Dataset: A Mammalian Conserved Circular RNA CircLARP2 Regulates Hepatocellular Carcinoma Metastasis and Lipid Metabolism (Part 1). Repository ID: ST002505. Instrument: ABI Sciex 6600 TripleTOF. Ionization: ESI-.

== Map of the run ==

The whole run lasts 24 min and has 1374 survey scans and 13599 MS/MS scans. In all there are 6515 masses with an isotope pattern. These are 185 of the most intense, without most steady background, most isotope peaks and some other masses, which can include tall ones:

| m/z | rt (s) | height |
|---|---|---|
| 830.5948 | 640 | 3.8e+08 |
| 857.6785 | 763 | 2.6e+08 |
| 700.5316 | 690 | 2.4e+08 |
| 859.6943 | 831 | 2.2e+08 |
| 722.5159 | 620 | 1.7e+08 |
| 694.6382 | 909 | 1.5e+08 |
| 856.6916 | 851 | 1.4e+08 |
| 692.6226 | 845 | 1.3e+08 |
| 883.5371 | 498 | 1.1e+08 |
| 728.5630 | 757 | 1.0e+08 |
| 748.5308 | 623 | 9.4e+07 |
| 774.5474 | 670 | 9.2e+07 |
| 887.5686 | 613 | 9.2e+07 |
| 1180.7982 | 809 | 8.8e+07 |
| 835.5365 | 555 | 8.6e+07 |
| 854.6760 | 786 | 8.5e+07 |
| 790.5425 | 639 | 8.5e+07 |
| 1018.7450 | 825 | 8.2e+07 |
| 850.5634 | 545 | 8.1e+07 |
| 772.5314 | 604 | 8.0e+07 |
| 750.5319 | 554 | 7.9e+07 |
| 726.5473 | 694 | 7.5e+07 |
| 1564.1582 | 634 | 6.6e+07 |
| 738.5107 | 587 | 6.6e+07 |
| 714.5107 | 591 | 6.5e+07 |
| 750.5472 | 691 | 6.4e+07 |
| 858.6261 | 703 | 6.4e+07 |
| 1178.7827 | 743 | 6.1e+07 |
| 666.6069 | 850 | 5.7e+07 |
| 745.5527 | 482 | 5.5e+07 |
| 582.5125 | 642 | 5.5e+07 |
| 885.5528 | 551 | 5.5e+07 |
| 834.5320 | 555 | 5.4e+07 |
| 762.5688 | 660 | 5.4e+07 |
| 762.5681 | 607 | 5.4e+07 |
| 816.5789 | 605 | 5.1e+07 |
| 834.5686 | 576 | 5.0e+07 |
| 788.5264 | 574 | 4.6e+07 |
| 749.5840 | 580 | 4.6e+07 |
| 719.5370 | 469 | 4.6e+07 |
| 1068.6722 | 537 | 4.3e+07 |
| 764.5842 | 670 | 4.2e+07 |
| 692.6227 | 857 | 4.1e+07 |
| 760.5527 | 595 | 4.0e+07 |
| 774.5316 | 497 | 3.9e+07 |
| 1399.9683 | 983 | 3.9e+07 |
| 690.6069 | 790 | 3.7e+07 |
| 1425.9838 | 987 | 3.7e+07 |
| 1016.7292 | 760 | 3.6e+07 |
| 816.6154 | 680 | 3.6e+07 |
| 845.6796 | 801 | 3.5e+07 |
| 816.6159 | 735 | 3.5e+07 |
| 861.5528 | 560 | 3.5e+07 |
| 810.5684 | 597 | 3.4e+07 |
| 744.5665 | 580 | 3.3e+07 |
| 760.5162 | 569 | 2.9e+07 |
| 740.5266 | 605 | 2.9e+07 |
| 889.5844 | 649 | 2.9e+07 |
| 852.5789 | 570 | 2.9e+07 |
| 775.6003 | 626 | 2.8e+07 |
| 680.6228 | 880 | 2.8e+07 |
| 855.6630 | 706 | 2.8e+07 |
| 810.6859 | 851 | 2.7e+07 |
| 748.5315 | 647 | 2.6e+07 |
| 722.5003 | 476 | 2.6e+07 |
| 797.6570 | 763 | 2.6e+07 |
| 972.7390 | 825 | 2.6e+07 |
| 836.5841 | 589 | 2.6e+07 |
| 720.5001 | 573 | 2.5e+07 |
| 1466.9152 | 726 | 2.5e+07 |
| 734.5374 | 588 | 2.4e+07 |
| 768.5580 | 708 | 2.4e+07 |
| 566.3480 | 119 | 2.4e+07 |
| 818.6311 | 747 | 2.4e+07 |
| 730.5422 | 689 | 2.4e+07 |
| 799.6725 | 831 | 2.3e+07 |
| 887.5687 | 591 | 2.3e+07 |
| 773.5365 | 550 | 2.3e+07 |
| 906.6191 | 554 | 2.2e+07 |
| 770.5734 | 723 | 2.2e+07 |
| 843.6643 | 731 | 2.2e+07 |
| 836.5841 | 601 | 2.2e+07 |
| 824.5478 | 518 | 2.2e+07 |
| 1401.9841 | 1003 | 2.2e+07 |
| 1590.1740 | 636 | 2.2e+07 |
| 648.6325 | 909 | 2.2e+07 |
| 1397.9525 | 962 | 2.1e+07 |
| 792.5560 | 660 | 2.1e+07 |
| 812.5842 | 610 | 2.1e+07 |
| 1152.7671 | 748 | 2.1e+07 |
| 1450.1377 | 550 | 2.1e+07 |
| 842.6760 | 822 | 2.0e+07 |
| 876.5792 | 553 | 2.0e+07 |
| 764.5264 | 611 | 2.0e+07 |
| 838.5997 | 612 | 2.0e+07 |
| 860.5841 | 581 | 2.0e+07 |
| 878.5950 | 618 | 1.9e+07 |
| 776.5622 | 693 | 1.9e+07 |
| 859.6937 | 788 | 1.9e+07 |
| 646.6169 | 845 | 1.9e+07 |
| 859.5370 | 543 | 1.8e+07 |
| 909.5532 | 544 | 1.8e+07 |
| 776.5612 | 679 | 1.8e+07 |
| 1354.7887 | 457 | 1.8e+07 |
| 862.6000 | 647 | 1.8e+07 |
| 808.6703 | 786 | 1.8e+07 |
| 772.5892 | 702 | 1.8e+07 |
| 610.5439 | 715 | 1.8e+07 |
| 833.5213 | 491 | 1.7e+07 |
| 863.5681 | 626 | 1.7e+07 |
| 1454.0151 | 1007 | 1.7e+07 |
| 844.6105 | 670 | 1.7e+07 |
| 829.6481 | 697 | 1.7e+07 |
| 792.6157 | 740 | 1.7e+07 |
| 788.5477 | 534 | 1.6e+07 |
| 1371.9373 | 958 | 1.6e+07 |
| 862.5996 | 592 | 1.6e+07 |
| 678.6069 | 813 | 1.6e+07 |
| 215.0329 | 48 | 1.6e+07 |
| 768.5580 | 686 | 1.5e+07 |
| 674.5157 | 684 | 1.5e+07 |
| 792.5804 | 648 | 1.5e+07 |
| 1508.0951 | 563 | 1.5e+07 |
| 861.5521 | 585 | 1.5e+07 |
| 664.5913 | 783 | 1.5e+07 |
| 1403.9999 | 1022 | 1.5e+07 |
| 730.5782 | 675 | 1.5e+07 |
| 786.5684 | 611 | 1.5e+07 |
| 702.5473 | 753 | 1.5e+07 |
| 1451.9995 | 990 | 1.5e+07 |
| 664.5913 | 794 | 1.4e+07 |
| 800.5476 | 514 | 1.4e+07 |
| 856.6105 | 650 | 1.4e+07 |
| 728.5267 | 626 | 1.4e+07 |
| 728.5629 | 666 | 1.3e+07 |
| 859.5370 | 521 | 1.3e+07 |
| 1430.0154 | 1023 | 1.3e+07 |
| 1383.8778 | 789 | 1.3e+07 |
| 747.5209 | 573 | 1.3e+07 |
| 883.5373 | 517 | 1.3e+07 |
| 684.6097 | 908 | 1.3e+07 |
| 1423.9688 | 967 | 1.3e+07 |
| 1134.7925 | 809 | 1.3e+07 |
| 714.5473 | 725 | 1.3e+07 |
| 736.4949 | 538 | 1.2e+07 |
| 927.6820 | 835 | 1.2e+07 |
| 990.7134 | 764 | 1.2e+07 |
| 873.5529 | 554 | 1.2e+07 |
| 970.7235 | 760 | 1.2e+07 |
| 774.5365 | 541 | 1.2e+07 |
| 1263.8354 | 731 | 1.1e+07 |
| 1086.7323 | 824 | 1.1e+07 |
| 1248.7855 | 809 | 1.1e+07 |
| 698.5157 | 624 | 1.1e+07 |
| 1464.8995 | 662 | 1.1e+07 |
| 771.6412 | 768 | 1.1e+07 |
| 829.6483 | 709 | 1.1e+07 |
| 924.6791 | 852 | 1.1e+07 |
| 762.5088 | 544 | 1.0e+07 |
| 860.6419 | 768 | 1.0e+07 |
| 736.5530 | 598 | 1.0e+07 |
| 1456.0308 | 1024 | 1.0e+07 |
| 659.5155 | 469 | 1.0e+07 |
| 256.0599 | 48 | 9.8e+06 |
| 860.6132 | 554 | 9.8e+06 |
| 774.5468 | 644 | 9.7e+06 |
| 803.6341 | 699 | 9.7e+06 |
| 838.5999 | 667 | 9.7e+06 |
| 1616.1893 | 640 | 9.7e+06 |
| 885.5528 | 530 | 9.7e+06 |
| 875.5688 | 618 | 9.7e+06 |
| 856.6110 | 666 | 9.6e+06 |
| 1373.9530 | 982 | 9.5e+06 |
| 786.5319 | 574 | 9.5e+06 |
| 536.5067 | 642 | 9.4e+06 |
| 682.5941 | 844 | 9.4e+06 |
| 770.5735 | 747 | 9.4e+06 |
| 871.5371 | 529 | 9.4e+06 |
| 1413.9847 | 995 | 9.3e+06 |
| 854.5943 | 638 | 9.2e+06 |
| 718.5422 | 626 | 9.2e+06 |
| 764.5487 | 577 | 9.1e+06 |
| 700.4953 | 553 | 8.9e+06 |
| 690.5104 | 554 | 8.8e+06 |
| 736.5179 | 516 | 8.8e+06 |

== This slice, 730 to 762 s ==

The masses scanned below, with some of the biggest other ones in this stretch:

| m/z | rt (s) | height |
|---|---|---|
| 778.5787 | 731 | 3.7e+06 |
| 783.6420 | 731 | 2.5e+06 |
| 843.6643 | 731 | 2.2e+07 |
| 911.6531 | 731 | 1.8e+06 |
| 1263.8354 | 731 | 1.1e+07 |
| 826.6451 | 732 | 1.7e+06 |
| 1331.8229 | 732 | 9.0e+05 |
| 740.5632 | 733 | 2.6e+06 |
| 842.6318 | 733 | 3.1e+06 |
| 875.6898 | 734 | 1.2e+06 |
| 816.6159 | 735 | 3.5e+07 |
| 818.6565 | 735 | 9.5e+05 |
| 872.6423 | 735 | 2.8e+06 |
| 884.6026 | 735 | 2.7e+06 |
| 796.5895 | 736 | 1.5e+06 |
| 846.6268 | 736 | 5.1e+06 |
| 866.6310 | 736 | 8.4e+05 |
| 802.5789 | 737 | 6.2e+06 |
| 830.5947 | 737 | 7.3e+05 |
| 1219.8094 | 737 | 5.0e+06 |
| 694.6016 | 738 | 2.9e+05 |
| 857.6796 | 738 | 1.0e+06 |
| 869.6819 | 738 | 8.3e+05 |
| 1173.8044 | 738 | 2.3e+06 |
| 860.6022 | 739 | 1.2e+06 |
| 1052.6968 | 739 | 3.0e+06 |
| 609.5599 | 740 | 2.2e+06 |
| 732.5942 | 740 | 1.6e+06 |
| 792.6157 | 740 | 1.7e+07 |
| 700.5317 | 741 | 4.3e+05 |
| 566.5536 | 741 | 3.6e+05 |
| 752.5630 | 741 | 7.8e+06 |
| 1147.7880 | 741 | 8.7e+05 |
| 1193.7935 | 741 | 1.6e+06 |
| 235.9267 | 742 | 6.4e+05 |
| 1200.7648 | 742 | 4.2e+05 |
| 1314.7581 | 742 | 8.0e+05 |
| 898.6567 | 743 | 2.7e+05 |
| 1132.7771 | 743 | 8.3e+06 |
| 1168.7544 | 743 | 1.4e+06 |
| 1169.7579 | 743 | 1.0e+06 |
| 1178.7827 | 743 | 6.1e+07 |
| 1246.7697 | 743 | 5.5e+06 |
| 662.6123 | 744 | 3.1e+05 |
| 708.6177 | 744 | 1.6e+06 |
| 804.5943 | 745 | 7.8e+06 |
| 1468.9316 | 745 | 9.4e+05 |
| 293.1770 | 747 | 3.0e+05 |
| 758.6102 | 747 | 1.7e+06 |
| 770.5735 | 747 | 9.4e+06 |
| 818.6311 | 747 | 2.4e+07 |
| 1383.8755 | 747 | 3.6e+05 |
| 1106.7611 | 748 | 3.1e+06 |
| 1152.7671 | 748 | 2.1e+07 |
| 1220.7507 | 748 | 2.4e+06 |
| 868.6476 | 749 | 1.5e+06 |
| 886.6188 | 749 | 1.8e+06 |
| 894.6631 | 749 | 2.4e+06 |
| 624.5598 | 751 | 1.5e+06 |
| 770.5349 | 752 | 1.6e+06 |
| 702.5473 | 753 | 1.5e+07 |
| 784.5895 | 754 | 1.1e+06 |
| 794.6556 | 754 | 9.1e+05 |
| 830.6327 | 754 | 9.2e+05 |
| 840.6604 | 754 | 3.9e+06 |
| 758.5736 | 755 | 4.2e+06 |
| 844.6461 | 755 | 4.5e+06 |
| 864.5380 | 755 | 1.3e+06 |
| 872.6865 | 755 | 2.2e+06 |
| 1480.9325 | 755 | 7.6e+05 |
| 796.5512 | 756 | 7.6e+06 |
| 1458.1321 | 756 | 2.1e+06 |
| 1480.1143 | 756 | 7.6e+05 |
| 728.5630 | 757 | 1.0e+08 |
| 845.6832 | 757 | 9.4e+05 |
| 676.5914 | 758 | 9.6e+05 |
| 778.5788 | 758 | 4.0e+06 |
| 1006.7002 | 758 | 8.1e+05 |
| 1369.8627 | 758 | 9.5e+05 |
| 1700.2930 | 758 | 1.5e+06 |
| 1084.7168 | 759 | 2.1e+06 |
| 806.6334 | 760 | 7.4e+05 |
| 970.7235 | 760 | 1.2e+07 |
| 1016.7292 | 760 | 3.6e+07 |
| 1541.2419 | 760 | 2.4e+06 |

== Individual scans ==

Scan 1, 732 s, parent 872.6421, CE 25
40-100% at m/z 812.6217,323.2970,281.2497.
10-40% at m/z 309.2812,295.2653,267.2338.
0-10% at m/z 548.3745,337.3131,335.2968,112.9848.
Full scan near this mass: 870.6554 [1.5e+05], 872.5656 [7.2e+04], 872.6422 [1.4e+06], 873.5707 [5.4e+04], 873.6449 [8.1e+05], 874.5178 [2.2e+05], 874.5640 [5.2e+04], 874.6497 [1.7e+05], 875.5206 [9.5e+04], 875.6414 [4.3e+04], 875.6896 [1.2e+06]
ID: Fragments are those of a phosphatidylcholine. Mass fits PC 39:2, C47H90NO8P, as [M+HCOO]-. Only the total of carbons and double bonds is known.
Annotated peaks:
267.2338 C17H31O2-
281.2497 C18H33O2-
295.2653 C19H35O2-
309.2812 C20H37O2-
323.2970 C21H39O2-
337.3131 C22H41O2-
548.3745 C28H55NO7P-
812.6217 C46H87NO8P- (loss of C2H4O2)

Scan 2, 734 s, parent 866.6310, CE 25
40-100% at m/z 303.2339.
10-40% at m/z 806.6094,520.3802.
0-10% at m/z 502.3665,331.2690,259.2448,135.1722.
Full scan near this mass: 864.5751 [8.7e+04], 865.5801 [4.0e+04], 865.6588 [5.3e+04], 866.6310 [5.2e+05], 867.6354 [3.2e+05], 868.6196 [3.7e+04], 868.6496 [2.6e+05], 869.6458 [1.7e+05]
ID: Tentatively the lipid PC O-40:5 (C48H88NO7P, [M+HCOO]-).
Annotated peaks:
259.2448 C19H31-
303.2339 C20H31O2-
520.3802 C27H55NO6P-
806.6094 C47H85NO7P- (loss of C2H4O2)

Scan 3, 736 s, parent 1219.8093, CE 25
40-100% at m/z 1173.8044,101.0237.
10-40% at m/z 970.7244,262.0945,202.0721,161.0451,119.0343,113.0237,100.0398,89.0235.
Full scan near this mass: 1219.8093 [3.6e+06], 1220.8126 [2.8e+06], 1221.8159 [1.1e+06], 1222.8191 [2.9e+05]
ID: Composition C63H115N2O20-; not identified further. Class: Sphingolipids.
Annotated peaks:
100.0398 C4H6NO2-
101.0237 C4H5O3-
161.0451 C6H9O5-
202.0721 C8H12NO5-
262.0945 C10H16NO7-
970.7244 C54H100NO13-
1173.8044 C62H113N2O18- (loss of CH2O2)

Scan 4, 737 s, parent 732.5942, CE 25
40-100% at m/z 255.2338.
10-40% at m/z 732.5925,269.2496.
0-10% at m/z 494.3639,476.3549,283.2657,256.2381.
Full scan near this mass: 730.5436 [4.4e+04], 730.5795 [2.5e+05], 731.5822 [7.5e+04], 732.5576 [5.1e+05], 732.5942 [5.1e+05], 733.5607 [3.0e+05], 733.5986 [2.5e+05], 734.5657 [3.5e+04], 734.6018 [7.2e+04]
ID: Lipid PE O-36:0 (C41H84NO7P, [M-H]-); chains and positions are not fixed.
Annotated peaks:
255.2338 C16H31O2-
269.2496 C17H33O2-
283.2657 C18H35O2-
494.3639 C25H53NO6P-
732.5925 precursor

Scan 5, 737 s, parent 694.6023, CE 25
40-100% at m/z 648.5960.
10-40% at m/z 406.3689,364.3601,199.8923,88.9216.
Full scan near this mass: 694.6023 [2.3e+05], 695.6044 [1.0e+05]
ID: Composition C42H80NO6-; not identified further. Class: Fatty Acyls.
Annotated peaks:
364.3601 C24H46NO-
648.5960 C41H78NO4- (loss of CH2O2)

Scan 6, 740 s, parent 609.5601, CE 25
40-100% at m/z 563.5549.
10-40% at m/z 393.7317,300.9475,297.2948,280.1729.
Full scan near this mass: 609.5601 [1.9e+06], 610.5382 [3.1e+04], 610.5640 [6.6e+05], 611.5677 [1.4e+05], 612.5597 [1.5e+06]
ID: Composition C37H73N2O4-; not identified further. Class: Fatty Acyls.
Annotated peaks:
563.5549 C36H71N2O2- (loss of CH2O2)

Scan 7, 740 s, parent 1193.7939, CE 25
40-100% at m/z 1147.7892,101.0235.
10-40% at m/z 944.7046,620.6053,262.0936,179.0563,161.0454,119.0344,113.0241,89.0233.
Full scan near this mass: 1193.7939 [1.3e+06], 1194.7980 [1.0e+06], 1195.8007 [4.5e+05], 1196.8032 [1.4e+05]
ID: Composition C61H113N2O20-; not identified further. Class: Sphingolipids.
Annotated peaks:
113.0241 C5H5O3-
119.0344 C4H7O4-
161.0454 C6H9O5-
179.0563 C6H11O6-
262.0936 C10H16NO7-
1147.7892 C60H111N2O18- (loss of CH2O2)

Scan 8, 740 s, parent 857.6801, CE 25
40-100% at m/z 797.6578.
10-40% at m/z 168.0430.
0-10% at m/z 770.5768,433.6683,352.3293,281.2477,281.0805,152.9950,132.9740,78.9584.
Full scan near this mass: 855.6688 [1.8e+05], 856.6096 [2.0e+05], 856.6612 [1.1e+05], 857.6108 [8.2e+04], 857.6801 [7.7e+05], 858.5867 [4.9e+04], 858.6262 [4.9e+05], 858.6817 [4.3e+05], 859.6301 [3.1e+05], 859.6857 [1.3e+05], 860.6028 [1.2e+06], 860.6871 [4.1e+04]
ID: Fragments are those of a sphingomyelin. Mass fits SM 42:2;O2, C47H93N2O6P, as [M+HCOO]-. Sum composition; the individual chains are not resolved.
Annotated peaks:
78.9584 O3P-
168.0430 C4H11NO4P-
797.6578 C46H90N2O6P- (loss of C2H4O2)

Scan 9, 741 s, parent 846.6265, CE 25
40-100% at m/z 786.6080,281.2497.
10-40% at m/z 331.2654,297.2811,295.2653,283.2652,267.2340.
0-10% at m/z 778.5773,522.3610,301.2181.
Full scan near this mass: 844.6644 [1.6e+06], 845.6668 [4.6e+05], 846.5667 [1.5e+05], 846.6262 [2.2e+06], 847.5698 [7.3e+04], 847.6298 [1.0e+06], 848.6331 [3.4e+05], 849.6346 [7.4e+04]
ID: Level 3: PC 37:1 | C45H88NO8P | [M+HCOO]-. Sum composition; the individual chains are not resolved.
Annotated peaks:
267.2340 C17H31O2-
281.2497 C18H33O2-
283.2652 C18H35O2-
295.2653 C19H35O2-
297.2811 C19H37O2-
301.2181 C20H29O2-
331.2654 C22H35O2-
778.5773 C45H81NO7P-

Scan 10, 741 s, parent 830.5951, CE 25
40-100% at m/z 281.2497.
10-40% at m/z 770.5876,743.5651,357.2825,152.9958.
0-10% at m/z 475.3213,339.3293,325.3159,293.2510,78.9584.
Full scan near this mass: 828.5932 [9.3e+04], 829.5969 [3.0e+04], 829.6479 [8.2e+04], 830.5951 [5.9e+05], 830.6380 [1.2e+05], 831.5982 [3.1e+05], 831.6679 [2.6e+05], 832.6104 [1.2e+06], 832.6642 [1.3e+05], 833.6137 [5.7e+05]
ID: Composition C45H85NO10P-; not identified further. Class: Glycerophospholipids.
Annotated peaks:
78.9584 O3P-
152.9958 C3H6O5P-
281.2497 C18H33O2-
475.3213 C25H48O6P-
770.5876 C44H83O8P-•

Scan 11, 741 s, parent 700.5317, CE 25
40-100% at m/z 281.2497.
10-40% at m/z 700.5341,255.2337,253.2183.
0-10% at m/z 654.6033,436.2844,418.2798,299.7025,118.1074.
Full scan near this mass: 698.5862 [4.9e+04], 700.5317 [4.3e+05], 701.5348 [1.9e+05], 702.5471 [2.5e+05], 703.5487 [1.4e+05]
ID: Likely formula C39H76NO7P ([M-H]-, ion C39H75NO7P-). Class: Glycerophospholipids.
Annotated peaks:
253.2183 C16H29O2-
255.2337 C16H31O2-
281.2497 C18H33O2-
436.2844 C21H43NO6P-
700.5341 precursor

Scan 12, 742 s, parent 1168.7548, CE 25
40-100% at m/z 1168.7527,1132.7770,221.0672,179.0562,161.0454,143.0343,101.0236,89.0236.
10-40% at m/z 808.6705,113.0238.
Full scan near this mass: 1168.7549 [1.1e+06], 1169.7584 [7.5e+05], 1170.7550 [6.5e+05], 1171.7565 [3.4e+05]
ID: Likely formula C60H111NO18 ([M+Cl]-, ion C60H111ClNO18-).
Annotated peaks:
113.0238 C5H5O3-
161.0454 C6H9O5-
179.0562 C6H11O6-
221.0672 C8H13O7-
808.6705 C48H90NO8-
1132.7770 C60H110NO18- (loss of HCl)
1168.7527 precursor

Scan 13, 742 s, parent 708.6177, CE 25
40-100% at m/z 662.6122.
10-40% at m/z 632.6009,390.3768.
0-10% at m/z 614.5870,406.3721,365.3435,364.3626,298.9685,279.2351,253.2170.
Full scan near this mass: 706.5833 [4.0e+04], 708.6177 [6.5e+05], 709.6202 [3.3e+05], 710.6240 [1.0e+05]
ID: Best ion formula, uncertain: C43H82NO6-.
Annotated peaks:
365.3435 C24H45O2-
632.6009 C41H78NO3- (loss of C2H4O3)
662.6122 C42H80NO4- (loss of CH2O2)

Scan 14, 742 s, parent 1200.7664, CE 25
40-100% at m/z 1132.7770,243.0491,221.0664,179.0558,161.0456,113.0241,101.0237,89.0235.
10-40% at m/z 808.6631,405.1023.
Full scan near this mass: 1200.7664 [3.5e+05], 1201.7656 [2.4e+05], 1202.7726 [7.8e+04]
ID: Appears at about the same time as scan 12, and together they fit one molecule, C60H111NO18, as [M+Cl]- there and [M-H+HCOONa]- here. From this scan alone: No confident match or formula.

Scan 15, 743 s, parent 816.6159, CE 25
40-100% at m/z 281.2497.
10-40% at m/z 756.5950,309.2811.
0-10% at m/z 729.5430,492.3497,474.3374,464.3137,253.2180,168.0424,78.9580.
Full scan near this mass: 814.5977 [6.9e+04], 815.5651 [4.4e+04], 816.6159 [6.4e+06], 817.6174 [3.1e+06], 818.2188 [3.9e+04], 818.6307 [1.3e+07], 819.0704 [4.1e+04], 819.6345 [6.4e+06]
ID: Likely formula C44H86NO7P ([M+HCOO]-, ion C45H87NO9P-). Class: Glycerophospholipids.
Annotated peaks:
281.2497 C18H33O2-
309.2811 C20H37O2-
756.5950 C43H83NO7P- (loss of C2H4O2)

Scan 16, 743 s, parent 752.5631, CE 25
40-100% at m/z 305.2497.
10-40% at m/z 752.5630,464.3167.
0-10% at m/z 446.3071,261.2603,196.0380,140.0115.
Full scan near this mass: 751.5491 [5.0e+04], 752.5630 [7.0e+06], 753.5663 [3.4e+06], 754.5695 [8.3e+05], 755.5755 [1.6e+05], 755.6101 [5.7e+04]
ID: Likely formula C43H80NO7P ([M-H]-, ion C43H79NO7P-). Class: Glycerophospholipids.
Annotated peaks:
305.2497 C20H33O2-
464.3167 C23H47NO6P-
752.5630 precursor

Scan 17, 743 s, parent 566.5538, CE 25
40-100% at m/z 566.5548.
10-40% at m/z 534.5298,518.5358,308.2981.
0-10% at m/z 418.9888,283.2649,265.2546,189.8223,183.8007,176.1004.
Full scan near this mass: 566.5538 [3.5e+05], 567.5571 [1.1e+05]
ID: Composition C36H72NO3-; not identified further.

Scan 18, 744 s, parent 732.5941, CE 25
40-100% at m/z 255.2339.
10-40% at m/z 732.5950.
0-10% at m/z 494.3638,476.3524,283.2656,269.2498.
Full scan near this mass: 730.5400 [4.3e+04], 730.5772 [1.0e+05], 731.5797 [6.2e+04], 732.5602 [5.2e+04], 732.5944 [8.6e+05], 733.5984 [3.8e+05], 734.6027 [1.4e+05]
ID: Composition C41H83NO7P-; not identified further. Class: Glycerophospholipids.
Annotated peaks:
255.2339 C16H31O2-
494.3638 C25H53NO6P-
732.5950 precursor

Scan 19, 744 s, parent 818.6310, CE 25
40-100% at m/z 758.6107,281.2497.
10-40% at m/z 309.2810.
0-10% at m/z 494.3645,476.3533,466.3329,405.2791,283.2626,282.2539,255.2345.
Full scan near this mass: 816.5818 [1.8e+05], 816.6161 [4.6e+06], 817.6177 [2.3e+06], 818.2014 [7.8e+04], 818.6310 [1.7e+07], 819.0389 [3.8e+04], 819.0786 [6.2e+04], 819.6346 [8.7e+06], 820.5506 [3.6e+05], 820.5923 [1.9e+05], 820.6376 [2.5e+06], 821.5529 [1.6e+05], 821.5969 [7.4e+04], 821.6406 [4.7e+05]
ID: Tentatively the lipid PC O-36:1 (C44H88NO7P, [M+HCOO]-).
Annotated peaks:
255.2345 C16H31O2-
281.2497 C18H33O2-
309.2810 C20H37O2-
494.3645 C25H53NO6P-
758.6107 C43H85NO7P- (loss of C2H4O2)

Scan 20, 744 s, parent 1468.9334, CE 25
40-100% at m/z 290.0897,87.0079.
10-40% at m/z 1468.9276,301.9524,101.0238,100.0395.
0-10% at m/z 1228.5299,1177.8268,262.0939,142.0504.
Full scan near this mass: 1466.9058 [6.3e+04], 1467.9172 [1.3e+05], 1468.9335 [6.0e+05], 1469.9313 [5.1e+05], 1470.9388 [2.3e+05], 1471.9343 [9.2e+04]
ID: Likely formula C73H135N3O26 ([M-H]-, ion C73H134N3O26-).
Annotated peaks:
142.0504 C6H8NO3-
262.0939 C10H16NO7-
290.0897 C11H16NO8-
301.9524 C4H2N2O14-•
1468.9276 precursor
Structure candidates for C73H135N3O26 [M-H]-, most likely first:
GM2 d18:0/24:0, CCCCCCCCCCCCCCCCCCCCCCCC(=O)NC(COC1OC(CO)C(OC2OC(CO)C(OC3OC(CO)C(O)C(O)C3NC(C)=O)C(OC3(C(=O)O)CC(O)C(NC(C)=O)C(C(O)C(O)CO)O3)C2O)C(O)C1O)C(O)CCCCCCCCCCCCCCC, p=18%
something else, p=82%

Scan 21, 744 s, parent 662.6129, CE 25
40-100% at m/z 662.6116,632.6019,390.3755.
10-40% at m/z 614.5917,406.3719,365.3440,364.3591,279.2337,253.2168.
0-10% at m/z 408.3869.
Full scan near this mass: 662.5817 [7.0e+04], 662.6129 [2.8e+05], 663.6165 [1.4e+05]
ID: Appears at about the same time as scan 13, which has this ion among its fragments, so it may be a piece broken off in the ion source. Going by this scan only: Composition C42H80NO4-; not identified further. Class: Sphingolipids.
Annotated peaks:
279.2337 C18H31O2-
364.3591 C24H46NO-
365.3440 C24H45O2-
390.3755 C26H48NO-
408.3869 C26H50NO2-
614.5917 C41H76NO2- (loss of CH4O2)
632.6019 C41H78NO3- (loss of CH2O)
662.6116 precursor

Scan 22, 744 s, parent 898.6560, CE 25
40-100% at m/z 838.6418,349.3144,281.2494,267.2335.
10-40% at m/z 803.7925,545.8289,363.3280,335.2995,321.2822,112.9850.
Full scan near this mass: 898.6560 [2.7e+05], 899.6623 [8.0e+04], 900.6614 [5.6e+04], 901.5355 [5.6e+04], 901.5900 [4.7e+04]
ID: Best ion formula, uncertain: C50H93NO10P-.

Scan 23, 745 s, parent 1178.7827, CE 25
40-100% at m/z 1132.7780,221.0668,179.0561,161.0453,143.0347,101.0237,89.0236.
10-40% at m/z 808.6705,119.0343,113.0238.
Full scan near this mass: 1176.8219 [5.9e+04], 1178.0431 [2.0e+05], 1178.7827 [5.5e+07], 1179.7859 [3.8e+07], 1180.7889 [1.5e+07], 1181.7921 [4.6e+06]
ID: Comes out with scan 12, and the two masses fit one molecule, C60H111NO18, as [M+Cl]- there and [M+HCOO]- here. So this ion is probably C61H112NO20-.
Annotated peaks:
113.0238 C5H5O3-
143.0347 C6H7O4-
161.0453 C6H9O5-
179.0561 C6H11O6-
221.0668 C8H13O7-
808.6705 C48H90NO8-
1132.7780 C60H110NO18- (loss of CH2O2)

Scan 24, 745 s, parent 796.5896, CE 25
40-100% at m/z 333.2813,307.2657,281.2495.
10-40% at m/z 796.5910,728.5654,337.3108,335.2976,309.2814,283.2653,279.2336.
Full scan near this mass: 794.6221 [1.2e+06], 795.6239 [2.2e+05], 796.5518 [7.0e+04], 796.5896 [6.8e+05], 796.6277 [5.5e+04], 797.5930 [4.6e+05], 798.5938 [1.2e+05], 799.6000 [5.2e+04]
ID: Likely formula C45H84NO8P ([M-H]-, ion C45H83NO8P-). Class: Glycerophospholipids.
Annotated peaks:
279.2336 C18H31O2-
281.2495 C18H33O2-
283.2653 C18H35O2-
307.2657 C20H35O2-
309.2814 C20H37O2-
333.2813 C22H37O2-
796.5910 precursor

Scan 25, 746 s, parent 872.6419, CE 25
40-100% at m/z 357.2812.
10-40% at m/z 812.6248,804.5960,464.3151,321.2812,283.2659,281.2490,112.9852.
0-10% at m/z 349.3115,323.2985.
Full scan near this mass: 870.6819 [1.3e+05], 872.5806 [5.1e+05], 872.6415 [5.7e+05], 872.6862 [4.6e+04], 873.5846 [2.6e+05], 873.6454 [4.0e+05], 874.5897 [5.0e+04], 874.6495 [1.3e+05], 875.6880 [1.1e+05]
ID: Level 3: PC 39:2 | C47H90NO8P | [M+HCOO]-.
Annotated peaks:
281.2490 C18H33O2-
283.2659 C18H35O2-
321.2812 C21H37O2-
349.3115 C23H41O2-
357.2812 C24H37O2-
464.3151 C23H47NO6P-
804.5960 C47H83NO7P-

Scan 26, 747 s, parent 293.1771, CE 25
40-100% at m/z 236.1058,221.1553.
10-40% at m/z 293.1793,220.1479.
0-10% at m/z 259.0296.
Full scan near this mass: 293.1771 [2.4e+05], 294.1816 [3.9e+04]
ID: Likely formula C17H26O4 ([M-H]-, ion C17H25O4-).
Annotated peaks:
220.1479 C14H20O2-•
221.1553 C14H21O2- (loss of C3H4O2)
236.1058 C13H16O4-•
293.1793 precursor
Structure candidates for C17H26O4 [M-H]-, most likely first:
CC(C)(C)C1=CC(O)(CCC(=O)O)C=C(C(C)(C)C)C1=O, p=18%
CCOC(=O)C1=CC(O)(C(C)(C)C)C(=O)C(C(C)(C)C)=C1, p=4%
(3,5-ditert-butyl-4-hydroxyphenyl) 3-hydroxypropanoate, CC(C)(C)c1cc(OC(=O)CCO)cc(C(C)(C)C)c1O, p=4%
something else, p=74%

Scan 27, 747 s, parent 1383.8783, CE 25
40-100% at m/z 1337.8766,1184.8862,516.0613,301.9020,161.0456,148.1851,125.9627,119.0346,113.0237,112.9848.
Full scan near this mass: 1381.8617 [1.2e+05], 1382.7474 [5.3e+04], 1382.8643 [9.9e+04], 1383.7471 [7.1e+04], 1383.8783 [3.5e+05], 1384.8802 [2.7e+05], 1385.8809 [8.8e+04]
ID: Best ion formula, uncertain: C69H127N2O25-. This scan alone may not settle the call.

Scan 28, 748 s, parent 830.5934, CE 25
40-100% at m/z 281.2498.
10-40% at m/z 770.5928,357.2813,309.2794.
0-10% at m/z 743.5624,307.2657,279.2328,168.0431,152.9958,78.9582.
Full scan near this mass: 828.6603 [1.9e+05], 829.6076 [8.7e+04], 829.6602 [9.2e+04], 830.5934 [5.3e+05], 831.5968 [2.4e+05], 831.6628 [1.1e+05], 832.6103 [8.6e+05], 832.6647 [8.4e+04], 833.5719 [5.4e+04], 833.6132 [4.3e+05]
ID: PS 39:1, C45H86NO10P, [M-H]-; phosphatidylserine by its class-specific fragments.
Annotated peaks:
152.9958 C3H6O5P-
168.0431 C4H11NO4P-
279.2328 C18H31O2-
281.2498 C18H33O2-
307.2657 C20H35O2-
357.2813 C24H37O2-
743.5624 C42H80O8P- (loss of C3H5NO2)

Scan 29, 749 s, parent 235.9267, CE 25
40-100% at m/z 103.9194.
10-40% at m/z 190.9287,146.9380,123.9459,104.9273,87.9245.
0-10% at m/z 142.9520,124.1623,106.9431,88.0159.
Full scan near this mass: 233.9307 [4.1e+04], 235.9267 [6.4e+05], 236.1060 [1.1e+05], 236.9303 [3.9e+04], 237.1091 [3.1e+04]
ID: Likely inorganic or metal-containing ion.

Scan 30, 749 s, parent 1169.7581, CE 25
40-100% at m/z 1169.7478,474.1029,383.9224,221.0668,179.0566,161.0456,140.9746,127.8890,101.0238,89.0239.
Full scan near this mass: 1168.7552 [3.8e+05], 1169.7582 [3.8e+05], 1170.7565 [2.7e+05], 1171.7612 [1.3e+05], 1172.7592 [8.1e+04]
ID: Best ion formula, uncertain: C60H111ClNO18-. The selected precursor is its M+1 isotope peak.

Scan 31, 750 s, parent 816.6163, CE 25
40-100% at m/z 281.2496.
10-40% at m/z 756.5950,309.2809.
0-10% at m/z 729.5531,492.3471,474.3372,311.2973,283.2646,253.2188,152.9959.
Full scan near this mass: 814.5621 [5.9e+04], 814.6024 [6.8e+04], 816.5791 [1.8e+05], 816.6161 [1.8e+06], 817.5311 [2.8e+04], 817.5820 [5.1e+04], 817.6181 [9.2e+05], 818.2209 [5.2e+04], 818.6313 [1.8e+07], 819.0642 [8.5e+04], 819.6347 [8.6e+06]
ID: Likely formula C44H86NO7P ([M+HCOO]-, ion C45H87NO9P-). Class: Glycerophospholipids.
Annotated peaks:
281.2496 C18H33O2-
309.2809 C20H37O2-
492.3471 C25H51NO6P-
756.5950 C43H83NO7P- (loss of C2H4O2)

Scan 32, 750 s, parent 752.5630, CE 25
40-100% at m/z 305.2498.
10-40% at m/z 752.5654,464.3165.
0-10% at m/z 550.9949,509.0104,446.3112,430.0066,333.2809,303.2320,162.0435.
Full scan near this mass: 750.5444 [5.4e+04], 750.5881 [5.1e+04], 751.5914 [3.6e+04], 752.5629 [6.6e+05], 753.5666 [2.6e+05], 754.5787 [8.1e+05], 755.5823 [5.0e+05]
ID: Likely formula C43H80NO7P ([M-H]-, ion C43H79NO7P-). Class: Glycerophospholipids.
Annotated peaks:
305.2498 C20H33O2-
464.3165 C23H47NO6P-
752.5654 precursor

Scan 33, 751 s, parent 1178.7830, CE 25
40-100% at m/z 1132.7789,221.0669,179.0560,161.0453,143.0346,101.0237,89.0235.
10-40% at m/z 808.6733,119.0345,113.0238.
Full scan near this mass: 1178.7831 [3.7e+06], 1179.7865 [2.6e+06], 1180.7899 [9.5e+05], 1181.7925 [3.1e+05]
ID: Elutes with scan 12, and the two masses fit one molecule, C60H111NO18, as [M+Cl]- there and [M+HCOO]- here. The ion is then C61H112NO20-.
Annotated peaks:
113.0238 C5H5O3-
119.0345 C4H7O4-
143.0346 C6H7O4-
161.0453 C6H9O5-
179.0560 C6H11O6-
221.0669 C8H13O7-
1132.7789 C60H110NO18- (loss of CH2O2)

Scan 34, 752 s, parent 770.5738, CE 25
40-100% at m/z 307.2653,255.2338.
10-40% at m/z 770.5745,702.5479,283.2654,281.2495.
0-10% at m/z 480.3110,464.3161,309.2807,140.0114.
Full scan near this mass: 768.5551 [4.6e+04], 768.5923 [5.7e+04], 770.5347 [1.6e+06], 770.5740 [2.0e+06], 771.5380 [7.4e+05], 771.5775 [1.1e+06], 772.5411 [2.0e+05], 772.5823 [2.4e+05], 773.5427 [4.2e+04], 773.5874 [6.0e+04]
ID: phosphatidylethanolamine; PE 18:0_20:2; C43H82NO8P; [M-H]-. Double-bond positions are not determined.
Annotated peaks:
140.0114 C2H7NO4P-
255.2338 C16H31O2-
281.2495 C18H33O2-
283.2654 C18H35O2-
307.2653 C20H35O2-
309.2807 C20H37O2-
464.3161 C23H47NO6P-
480.3110 C23H47NO7P-
702.5479 C39H77NO7P- (loss of C4H4O)
770.5745 precursor

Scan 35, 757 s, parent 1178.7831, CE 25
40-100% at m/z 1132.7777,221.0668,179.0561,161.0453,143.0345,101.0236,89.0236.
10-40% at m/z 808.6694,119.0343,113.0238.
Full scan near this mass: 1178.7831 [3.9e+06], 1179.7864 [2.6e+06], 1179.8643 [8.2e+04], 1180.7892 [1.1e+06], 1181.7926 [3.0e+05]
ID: This mass peaks at the same time as that of scan 12, and together they fit one molecule, C60H111NO18, as [M+Cl]- there and [M+HCOO]- here. The ion is then C61H112NO20-.
Annotated peaks:
119.0343 C4H7O4-
143.0345 C6H7O4-
161.0453 C6H9O5-
179.0561 C6H11O6-
221.0668 C8H13O7-
808.6694 C48H90NO8-
1132.7777 C60H110NO18- (loss of CH2O2)

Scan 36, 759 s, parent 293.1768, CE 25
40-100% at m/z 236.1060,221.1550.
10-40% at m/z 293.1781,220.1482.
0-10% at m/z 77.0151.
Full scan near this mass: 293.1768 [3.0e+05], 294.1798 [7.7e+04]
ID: Likely formula C17H26O4 ([M-H]-, ion C17H25O4-).
Annotated peaks:
220.1482 C14H20O2-•
221.1550 C14H21O2- (loss of C3H4O2)
236.1060 C13H16O4-•
293.1781 precursor
Structure candidates for C17H26O4 [M-H]-, most likely first:
CC(C)(C)C1=CC(O)(CCC(=O)O)C=C(C(C)(C)C)C1=O, p=18%
CCOC(=O)C1=CC(O)(C(C)(C)C)C(=O)C(C(C)(C)C)=C1, p=4%
(3,5-ditert-butyl-4-hydroxyphenyl) 3-hydroxypropanoate, CC(C)(C)c1cc(OC(=O)CCO)cc(C(C)(C)C)c1O, p=4%
something else, p=74%

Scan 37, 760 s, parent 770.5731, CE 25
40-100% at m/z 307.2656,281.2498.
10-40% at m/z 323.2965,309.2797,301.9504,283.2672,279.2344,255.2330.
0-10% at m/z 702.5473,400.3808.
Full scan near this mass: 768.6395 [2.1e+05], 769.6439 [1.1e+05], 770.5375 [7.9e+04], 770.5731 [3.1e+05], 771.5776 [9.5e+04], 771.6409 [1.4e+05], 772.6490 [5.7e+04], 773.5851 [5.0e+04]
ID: Likely formula C43H82NO8P ([M-H]-, ion C43H81NO8P-). Class: Glycerophospholipids.
Annotated peaks:
255.2330 C16H31O2-
279.2344 C18H31O2-
281.2498 C18H33O2-
307.2656 C20H35O2-
323.2965 C21H39O2-
400.3808 C24H50NO3-
702.5473 C39H77NO7P- (loss of C4H4O)

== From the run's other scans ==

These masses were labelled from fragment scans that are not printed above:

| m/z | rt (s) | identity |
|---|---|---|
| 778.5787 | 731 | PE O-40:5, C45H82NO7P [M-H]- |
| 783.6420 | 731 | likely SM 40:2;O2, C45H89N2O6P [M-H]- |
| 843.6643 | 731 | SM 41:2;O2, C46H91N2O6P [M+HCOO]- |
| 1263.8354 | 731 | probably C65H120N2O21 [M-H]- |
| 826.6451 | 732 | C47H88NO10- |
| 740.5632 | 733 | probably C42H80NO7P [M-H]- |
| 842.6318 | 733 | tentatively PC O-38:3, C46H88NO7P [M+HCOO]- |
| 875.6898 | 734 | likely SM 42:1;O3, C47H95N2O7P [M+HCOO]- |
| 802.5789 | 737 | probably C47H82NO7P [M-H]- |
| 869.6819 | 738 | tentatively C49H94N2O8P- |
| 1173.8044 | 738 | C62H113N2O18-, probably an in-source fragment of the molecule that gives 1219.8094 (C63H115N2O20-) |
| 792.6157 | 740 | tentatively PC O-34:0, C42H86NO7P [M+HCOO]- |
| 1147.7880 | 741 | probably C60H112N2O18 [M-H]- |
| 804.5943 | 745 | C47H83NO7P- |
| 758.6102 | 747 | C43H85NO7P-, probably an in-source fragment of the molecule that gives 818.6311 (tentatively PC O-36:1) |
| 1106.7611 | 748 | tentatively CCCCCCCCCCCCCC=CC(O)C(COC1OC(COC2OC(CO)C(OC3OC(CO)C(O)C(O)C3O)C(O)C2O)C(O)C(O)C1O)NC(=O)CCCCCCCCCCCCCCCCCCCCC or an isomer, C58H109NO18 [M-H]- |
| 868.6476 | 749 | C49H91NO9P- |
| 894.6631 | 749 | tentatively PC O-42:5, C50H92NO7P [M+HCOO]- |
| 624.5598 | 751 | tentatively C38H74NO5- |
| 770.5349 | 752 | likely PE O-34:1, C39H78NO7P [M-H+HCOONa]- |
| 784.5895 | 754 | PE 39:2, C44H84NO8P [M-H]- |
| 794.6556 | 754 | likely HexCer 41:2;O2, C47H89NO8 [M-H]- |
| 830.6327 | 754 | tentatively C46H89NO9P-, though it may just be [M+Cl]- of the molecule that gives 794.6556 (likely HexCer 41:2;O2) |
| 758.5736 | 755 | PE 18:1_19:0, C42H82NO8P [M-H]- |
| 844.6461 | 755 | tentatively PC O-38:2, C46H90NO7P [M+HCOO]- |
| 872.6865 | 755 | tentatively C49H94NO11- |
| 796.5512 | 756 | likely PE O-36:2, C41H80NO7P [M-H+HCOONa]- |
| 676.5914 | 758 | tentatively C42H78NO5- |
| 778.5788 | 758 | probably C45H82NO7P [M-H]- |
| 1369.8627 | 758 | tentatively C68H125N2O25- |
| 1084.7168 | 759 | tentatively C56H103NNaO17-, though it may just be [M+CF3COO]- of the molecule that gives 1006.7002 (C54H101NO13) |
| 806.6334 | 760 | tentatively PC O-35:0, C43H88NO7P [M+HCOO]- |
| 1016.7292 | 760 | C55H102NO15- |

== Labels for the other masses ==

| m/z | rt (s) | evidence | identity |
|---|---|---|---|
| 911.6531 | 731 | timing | probably [M+HCOO+HCOONa]- of the molecule that gives 843.6643 (SM 41:2;O2) |
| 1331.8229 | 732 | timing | probably [M-H+HCOONa]- of the molecule that gives 1263.8354 (C65H120N2O21) |
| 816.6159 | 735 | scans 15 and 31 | probably C44H86NO7P [M+HCOO]- |
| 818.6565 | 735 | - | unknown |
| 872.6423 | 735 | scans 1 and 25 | PC 39:2, C47H90NO8P [M+HCOO]- |
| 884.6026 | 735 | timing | probably [M+HCOO+HCOONa]- of the molecule that gives 816.6159 (C44H86NO7P) |
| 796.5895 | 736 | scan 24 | probably C45H84NO8P [M-H]- |
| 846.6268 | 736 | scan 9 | PC 37:1, C45H88NO8P [M+HCOO]- |
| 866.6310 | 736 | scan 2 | tentatively PC O-40:5, C48H88NO7P [M+HCOO]- |
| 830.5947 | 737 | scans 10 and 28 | PS 39:1, C45H86NO10P [M-H]- |
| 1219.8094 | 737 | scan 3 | C63H115N2O20- |
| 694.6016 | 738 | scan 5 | C42H80NO6- |
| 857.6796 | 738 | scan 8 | SM 42:2;O2, C47H93N2O6P [M+HCOO]- |
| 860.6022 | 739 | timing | probably [M+HCOO+HCOONa]- of the molecule that gives 792.6157 (tentatively PC O-34:0) |
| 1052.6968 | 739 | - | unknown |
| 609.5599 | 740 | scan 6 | C37H73N2O4- |
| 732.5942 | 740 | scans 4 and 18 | PE O-36:0, C41H84NO7P [M-H]- |
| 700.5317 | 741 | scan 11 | probably C39H76NO7P [M-H]- |
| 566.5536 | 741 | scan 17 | probably C36H72NO3- |
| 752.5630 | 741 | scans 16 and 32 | probably C43H80NO7P [M-H]- |
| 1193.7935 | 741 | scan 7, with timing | probably [M+HCOO]- of the molecule that gives 1147.7880 (C60H112N2O18) |
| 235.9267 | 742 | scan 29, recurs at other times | probably an inorganic or metal-containing ion (perhaps background, or a peak's tail) |
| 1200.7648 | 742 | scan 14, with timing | probably [M-H+HCOONa]- of the molecule that gives 1168.7544 (C60H111NO18) |
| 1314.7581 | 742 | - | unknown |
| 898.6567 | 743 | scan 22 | tentatively C50H93NO10P- |
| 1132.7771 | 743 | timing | probably [M-H]- of the molecule that gives 1168.7544 (C60H111NO18) |
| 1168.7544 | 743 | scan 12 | probably C60H111NO18 [M+Cl]- |
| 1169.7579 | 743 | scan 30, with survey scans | probably an isotope peak of 1168.7544 |
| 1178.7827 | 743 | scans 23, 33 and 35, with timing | probably [M+HCOO]- of the molecule that gives 1168.7544 (C60H111NO18) |
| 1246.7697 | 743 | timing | probably [M+CF3COO]- of the molecule that gives 1168.7544 (C60H111NO18) |
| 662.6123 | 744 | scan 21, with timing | C42H80NO4-, probably an in-source fragment of the molecule that gives 708.6177 (tentatively C43H82NO6-) |
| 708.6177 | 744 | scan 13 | tentatively C43H82NO6- |
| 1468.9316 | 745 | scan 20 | probably C73H135N3O26 [M-H]- |
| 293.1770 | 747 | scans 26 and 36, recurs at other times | probably C17H26O4 [M-H]- (perhaps background, or a peak's tail) |
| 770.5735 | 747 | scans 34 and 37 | PE 18:0_20:2, C43H82NO8P [M-H]- |
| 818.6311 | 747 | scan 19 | tentatively PC O-36:1, C44H88NO7P [M+HCOO]- |
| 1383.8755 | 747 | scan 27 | tentatively C69H127N2O25- |
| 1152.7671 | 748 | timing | probably [M+HCOO]- of the molecule that gives 1106.7611 (C58H109NO18) |
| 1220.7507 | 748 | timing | probably [M+CF3COO]- of the molecule that gives 1106.7611 (C58H109NO18) |
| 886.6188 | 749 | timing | probably [M+HCOO+HCOONa]- of the molecule that gives 818.6311 (tentatively PC O-36:1) |
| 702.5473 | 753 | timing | probably [M-H]- of the molecule that gives 770.5349 (likely PE O-34:1) |
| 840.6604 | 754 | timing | probably [M+HCOO]- of the molecule that gives 794.6556 (likely HexCer 41:2;O2) |
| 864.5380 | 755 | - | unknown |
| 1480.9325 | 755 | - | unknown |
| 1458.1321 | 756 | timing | probably [2M-H]- of the molecule that gives 796.5512 (likely PE O-36:2) |
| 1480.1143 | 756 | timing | probably [2M+Na-2H]- of the molecule that gives 796.5512 (likely PE O-36:2) |
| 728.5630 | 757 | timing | probably [M-H]- of the molecule that gives 796.5512 (likely PE O-36:2) |
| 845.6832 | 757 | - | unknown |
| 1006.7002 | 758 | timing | probably [M+Cl]- of the molecule that gives 1016.7292 (C54H101NO13) |
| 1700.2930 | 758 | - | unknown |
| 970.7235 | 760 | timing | probably [M-H]- of the molecule that gives 1016.7292 (C54H101NO13) |
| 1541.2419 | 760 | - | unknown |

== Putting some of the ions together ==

- At 731 s, 2 masses probably come from one molecule, SM 41:2;O2 (C46H91N2O6P): 843.6643 [M+HCOO]- and 911.6531 [M+HCOO+HCOONa]-.
- At 731 s, 2 masses probably come from one molecule, C65H120N2O21: 1263.8354 [M-H]- and 1331.8229 [M-H+HCOONa]-.
- At 735 s, 2 masses probably come from one molecule, C44H86NO7P: 816.6159 [M+HCOO]- and 884.6026 [M+HCOO+HCOONa]-.
- At 740 s, 2 masses probably come from one molecule, tentatively PC O-34:0 (C42H86NO7P): 792.6157 [M+HCOO]- and 860.6022 [M+HCOO+HCOONa]-.
- At 741 s, 2 masses probably come from one molecule, C60H112N2O18: 1147.7880 [M-H]- and 1193.7935 [M+HCOO]-.
- At 743 s, 5 masses probably come from one molecule, C60H111NO18: 1168.7544 [M+Cl]-, 1132.7771 [M-H]-, 1178.7827 [M+HCOO]-, 1200.7648 [M-H+HCOONa]- and 1246.7697 [M+CF3COO]-.
- At 747 s, 3 masses probably come from one molecule, tentatively PC O-36:1 (C44H88NO7P): 818.6311 [M+HCOO]-, 886.6188 [M+HCOO+HCOONa]- and 758.6102 fragment.
- At 748 s, 3 masses probably come from one molecule, tentatively CCCCCCCCCCCCCC=CC(O)C(COC1OC(COC2OC(CO)C(OC3OC(CO)C(O)C(O)C3O)C(O)C2O)C(O)C(O)C1O)NC(=O)CCCCCCCCCCCCCCCCCCCCC or an isomer (C58H109NO18): 1106.7611 [M-H]-, 1152.7671 [M+HCOO]- and 1220.7507 [M+CF3COO]-.
- At 752 s, 2 masses probably come from one molecule, likely PE O-34:1 (C39H78NO7P): 770.5349 [M-H+HCOONa]- and 702.5473 [M-H]-.
- At 754 s, 2 masses probably come from one molecule, likely HexCer 41:2;O2 (C47H89NO8): 794.6556 [M-H]- and 840.6604 [M+HCOO]-.
- At 756 s, 4 masses probably come from one molecule, likely PE O-36:2 (C41H80NO7P): 796.5512 [M-H+HCOONa]-, 728.5630 [M-H]-, 1458.1321 [2M-H]- and 1480.1143 [2M+Na-2H]-.
- At 760 s, 3 masses probably come from one molecule, C54H101NO13: 1016.7292 [M+HCOO]-, 970.7235 [M-H]- and 1006.7002 [M+Cl]-.